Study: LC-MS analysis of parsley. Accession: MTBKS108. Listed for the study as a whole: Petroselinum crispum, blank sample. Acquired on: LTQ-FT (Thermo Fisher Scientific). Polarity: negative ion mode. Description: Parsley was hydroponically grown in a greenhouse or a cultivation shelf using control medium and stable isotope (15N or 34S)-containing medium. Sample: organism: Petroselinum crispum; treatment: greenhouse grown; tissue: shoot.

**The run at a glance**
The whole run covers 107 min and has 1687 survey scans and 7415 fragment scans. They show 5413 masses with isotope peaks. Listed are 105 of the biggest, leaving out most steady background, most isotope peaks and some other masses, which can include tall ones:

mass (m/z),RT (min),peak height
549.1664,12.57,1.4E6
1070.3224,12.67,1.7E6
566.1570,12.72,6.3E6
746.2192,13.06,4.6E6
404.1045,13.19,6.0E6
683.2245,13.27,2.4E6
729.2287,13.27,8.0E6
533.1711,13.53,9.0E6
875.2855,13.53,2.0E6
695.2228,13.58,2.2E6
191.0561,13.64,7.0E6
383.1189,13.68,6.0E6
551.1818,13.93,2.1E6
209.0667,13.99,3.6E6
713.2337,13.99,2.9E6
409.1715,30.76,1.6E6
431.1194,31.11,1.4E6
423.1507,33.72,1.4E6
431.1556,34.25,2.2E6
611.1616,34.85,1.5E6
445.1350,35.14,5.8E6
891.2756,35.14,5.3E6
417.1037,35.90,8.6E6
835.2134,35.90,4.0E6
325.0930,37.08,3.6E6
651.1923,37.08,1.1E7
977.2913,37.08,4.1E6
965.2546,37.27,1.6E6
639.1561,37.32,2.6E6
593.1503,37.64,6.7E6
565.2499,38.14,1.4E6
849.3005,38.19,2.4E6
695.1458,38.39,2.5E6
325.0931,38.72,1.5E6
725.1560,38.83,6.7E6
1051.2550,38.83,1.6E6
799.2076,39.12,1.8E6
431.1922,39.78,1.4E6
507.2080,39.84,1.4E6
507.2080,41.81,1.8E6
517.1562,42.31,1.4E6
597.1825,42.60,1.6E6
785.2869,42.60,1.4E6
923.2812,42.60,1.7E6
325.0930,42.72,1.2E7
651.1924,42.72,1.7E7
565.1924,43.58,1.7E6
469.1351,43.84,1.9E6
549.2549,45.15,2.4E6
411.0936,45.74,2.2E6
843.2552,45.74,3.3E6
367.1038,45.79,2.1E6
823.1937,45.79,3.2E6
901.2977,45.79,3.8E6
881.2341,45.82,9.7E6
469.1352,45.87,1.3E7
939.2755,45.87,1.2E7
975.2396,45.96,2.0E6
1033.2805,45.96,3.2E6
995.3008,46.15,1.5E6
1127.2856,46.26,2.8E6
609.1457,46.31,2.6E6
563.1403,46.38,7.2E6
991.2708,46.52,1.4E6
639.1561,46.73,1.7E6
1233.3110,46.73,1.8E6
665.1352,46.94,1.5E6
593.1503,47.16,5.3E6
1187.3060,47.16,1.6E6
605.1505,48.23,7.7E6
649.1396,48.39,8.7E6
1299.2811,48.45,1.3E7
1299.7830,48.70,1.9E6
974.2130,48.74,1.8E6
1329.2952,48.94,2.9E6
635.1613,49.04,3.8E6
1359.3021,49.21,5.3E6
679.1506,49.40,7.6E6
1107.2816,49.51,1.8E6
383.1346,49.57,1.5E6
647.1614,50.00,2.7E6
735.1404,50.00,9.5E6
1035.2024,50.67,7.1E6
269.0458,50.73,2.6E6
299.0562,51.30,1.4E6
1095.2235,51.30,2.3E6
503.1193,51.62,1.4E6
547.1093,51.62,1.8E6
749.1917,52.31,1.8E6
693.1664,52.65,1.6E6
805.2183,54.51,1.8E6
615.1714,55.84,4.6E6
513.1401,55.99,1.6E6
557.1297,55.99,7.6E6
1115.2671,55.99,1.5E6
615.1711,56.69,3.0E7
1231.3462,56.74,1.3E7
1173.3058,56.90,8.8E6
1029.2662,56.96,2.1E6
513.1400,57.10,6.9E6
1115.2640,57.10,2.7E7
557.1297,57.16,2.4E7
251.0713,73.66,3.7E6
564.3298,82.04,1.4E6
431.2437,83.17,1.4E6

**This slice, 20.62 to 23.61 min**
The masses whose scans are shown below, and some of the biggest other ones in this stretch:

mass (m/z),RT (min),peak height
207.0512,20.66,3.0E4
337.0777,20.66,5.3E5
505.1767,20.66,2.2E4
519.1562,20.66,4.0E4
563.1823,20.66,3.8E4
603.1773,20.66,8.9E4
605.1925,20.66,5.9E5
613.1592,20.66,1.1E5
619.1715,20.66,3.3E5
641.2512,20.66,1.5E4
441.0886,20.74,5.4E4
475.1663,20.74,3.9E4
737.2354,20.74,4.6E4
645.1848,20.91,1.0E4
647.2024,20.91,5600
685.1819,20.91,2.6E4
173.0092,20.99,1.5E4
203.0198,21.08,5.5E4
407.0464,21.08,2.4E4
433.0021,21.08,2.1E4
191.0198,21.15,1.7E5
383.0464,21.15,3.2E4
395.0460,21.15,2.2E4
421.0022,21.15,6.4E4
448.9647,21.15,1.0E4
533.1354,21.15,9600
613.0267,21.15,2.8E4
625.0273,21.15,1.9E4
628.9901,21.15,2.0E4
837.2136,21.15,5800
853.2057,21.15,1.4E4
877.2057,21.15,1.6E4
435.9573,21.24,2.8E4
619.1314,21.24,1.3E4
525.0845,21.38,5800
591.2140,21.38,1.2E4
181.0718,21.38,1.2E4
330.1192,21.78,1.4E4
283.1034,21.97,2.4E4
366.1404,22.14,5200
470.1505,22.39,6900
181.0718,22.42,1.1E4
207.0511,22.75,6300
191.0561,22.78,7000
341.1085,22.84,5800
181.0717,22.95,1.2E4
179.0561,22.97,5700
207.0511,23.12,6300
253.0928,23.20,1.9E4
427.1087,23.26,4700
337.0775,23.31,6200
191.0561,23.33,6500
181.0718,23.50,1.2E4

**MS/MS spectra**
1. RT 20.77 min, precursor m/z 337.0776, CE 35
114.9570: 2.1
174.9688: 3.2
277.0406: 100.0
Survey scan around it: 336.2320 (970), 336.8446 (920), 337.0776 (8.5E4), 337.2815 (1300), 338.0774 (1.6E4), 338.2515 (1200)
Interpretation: Best ion formula, uncertain: C12H17O11-. This scan alone may not settle the call. Much of the strong signal is not assigned to this ion.

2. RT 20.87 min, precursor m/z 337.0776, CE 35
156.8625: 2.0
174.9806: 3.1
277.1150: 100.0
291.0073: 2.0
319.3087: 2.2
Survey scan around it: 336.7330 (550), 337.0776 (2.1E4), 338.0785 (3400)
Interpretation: Best ion formula, uncertain: C12H17O11-. This scan alone may not settle the call. Much of the strong signal is not assigned to this ion.

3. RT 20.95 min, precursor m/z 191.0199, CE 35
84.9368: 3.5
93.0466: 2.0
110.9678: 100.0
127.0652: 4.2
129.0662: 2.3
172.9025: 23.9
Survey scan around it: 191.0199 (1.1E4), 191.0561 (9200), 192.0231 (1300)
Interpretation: Best ion formula, uncertain: C6H7O7-. This scan alone may not settle the call. Much of the strong signal is not assigned to this ion.

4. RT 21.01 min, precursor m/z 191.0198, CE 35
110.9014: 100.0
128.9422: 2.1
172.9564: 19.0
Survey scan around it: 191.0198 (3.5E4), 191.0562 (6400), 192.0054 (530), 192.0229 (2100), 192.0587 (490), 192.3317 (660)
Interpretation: Best ion formula, uncertain: C6H7O7-. Much of the strong signal is not assigned to this ion.

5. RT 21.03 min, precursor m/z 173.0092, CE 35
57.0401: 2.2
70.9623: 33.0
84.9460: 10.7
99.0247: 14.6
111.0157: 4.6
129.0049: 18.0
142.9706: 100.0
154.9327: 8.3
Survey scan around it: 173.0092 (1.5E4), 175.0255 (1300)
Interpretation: Best ion formula, uncertain: C6H5O6-. Much of the strong signal is not assigned to this ion.

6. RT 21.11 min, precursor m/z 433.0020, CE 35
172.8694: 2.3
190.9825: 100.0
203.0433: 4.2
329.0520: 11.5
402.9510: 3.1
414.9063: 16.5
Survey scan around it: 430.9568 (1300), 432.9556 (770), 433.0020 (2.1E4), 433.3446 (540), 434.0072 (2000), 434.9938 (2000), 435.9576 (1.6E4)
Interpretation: Reads as inorganic or metal-containing ion.

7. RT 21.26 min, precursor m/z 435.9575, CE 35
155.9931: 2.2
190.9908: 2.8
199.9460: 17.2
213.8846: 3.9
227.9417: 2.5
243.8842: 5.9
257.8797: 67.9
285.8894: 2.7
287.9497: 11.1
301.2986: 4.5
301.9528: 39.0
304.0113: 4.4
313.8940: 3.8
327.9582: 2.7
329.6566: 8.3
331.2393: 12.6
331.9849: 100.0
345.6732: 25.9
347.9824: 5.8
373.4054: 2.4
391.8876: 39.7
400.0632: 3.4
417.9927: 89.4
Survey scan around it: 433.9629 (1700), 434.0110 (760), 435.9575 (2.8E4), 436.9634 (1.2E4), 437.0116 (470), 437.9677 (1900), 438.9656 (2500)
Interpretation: Reads as inorganic or metal-containing ion.

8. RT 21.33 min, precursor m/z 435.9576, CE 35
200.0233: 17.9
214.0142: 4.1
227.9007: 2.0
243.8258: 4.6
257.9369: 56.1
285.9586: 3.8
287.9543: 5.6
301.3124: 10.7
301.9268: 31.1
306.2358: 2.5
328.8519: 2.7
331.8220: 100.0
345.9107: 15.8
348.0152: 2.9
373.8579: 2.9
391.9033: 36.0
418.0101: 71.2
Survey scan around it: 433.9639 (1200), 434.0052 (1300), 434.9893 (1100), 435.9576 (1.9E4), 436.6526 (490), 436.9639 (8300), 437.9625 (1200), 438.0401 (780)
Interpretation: Reads as inorganic or metal-containing ion.

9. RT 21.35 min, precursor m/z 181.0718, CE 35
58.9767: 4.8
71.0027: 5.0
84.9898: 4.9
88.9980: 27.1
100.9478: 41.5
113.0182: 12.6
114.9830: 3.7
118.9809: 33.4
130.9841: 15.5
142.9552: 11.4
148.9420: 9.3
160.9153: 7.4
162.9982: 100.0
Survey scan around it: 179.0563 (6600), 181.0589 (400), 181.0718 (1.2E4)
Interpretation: Best ion formula, uncertain: C6H13O6-. This scan alone may not settle the call. Much of the strong signal is not assigned to this ion.

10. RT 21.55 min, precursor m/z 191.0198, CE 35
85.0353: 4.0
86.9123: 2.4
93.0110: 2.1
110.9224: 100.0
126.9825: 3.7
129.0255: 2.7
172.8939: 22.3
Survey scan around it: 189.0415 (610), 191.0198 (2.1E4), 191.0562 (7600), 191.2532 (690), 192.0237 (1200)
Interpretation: Best ion formula, uncertain: C6H7O7-. This scan alone may not settle the call. Much of the strong signal is not assigned to this ion.

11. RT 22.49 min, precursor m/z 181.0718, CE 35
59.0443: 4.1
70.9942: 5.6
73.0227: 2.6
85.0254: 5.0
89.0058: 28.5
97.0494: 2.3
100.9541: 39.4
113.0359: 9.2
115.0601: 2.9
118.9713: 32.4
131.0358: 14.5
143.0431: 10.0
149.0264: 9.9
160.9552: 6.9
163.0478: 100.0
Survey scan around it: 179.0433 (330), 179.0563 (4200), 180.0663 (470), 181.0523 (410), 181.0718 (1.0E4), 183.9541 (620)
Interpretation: Best ion formula, uncertain: C6H13O6-. Much of the strong signal is not assigned to this ion.

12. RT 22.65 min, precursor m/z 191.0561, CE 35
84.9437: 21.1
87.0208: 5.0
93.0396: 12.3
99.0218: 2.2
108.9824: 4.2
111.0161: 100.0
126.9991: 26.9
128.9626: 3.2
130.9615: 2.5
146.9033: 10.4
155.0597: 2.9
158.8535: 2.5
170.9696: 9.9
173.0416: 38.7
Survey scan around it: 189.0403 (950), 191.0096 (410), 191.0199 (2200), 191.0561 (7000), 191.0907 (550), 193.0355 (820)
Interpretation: Best ion formula, uncertain: C7H11O6-. Much of the strong signal is not assigned to this ion.

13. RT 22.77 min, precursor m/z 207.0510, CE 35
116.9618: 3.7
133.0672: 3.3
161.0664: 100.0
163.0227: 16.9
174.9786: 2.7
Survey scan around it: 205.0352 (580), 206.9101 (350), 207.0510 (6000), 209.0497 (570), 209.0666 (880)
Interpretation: Best ion formula, uncertain: C7H11O7-. This ion alone may not settle the call. Much of the strong signal is not assigned to this ion.

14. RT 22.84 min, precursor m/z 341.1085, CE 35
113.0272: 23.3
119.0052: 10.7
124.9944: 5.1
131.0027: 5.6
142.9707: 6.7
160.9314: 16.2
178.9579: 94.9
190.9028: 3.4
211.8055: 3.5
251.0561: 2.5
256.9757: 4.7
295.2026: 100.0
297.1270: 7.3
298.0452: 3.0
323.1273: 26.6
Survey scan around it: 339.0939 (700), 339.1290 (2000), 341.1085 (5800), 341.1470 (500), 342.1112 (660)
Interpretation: Best ion formula, uncertain: C12H21O11-. Much of the strong signal is not assigned to this ion.

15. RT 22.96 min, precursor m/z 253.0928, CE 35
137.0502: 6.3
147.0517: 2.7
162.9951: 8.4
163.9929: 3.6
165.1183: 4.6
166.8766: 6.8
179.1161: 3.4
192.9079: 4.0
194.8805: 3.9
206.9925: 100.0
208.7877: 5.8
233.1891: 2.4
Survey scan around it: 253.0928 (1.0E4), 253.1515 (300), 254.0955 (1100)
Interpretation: Best ion formula, uncertain: C9H17O8-. This scan alone may not settle the call. Much of the strong signal is not assigned to this ion.

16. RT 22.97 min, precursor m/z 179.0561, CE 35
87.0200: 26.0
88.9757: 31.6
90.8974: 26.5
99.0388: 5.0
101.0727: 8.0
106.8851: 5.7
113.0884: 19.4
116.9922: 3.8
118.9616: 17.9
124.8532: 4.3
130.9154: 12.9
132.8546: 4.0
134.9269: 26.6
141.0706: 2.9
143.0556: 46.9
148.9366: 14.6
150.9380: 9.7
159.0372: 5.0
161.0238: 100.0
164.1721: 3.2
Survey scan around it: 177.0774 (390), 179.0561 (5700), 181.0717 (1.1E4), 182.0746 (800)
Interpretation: Best ion formula, uncertain: C6H11O6-. Much of the strong signal is not assigned to this ion.

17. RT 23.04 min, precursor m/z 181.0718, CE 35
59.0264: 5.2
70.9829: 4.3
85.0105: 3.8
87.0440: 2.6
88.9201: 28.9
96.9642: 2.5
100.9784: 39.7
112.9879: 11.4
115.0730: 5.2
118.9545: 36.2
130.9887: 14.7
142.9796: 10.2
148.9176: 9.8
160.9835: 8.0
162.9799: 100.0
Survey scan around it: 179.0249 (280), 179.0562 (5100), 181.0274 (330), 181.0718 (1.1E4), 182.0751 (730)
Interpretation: Best ion formula, uncertain: C6H13O6-. Much of the strong signal is not assigned to this ion.

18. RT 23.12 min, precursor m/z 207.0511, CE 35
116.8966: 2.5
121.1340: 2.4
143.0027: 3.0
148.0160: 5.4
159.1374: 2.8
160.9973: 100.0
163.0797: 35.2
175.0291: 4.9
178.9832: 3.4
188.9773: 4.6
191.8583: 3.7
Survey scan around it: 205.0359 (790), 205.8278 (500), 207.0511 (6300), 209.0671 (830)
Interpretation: Best ion formula, uncertain: C7H11O7-. This ion alone may not settle the call. Much of the strong signal is not assigned to this ion.

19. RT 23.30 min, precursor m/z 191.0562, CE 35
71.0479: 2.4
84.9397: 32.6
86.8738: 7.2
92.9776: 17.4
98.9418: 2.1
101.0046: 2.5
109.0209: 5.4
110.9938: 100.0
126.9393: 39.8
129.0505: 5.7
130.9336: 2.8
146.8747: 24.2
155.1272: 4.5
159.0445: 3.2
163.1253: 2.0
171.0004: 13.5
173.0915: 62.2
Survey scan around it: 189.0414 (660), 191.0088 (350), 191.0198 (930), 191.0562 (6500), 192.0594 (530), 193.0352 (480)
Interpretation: Best ion formula, uncertain: C7H11O6-. Much of the strong signal is not assigned to this ion.

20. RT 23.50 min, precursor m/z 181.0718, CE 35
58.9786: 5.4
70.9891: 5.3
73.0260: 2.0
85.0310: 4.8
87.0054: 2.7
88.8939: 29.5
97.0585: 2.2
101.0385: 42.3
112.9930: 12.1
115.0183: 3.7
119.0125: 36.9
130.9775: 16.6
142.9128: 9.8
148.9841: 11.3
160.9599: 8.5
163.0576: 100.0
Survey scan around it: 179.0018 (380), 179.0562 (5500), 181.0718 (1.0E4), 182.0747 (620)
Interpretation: The ion is C6H13O6-. Much of the strong signal is not assigned to this ion.

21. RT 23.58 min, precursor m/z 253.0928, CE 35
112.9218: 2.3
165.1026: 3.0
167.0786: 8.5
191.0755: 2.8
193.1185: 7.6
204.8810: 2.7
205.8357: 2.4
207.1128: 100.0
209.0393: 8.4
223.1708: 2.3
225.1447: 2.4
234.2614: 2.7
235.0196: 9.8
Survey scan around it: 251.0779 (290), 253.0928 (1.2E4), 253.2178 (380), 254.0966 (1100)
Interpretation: Best ion formula, uncertain: C9H17O8-. Much of the strong signal is not assigned to this ion.

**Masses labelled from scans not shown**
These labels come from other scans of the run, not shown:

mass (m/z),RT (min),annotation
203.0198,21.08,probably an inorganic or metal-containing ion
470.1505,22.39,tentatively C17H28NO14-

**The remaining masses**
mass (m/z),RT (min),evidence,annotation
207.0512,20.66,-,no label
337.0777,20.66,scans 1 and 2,tentatively C12H17O11- (the spectrum may be mixed)
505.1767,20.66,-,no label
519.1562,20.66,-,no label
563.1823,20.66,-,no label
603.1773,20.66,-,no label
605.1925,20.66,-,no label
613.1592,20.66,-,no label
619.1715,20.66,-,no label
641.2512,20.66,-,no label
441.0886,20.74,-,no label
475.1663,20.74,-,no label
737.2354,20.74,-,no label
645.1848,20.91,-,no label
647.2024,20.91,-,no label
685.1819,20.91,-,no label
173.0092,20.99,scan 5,tentatively C6H5O6- (the spectrum may be mixed)
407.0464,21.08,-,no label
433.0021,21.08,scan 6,probably an inorganic or metal-containing ion
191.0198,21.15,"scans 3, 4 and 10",tentatively C6H7O7- (the spectrum may be mixed)
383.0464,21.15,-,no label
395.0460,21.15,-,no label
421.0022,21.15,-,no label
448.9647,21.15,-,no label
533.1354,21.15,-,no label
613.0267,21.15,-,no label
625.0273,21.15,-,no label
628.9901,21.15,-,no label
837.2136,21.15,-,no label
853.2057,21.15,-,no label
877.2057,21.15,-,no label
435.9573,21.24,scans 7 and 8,probably an inorganic or metal-containing ion
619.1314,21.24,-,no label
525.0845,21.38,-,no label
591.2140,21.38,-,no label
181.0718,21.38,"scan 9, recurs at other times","tentatively C6H13O6- (the spectrum may be mixed) (perhaps background, or a peak's tail)"
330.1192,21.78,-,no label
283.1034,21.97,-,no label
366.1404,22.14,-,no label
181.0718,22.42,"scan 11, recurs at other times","tentatively C6H13O6- (the spectrum may be mixed) (perhaps background, or a peak's tail)"
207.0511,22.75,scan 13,tentatively C7H11O7- (the spectrum may be mixed)
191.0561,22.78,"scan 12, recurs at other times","tentatively C7H11O6- (the spectrum may be mixed) (perhaps background, or a peak's tail)"
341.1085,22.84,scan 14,tentatively C12H21O11- (the spectrum may be mixed)
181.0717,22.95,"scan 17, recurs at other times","tentatively C6H13O6- (the spectrum may be mixed) (perhaps background, or a peak's tail)"
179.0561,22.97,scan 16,tentatively C6H11O6- (the spectrum may be mixed)
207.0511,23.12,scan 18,tentatively C7H11O7- (the spectrum may be mixed)
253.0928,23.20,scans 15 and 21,tentatively C9H17O8- (the spectrum may be mixed)
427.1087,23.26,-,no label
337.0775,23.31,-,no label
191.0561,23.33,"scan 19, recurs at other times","tentatively C7H11O6- (the spectrum may be mixed) (perhaps background, or a peak's tail)"
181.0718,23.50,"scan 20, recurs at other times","probably C6H13O6- (the spectrum may be mixed) (perhaps background, or a peak's tail)"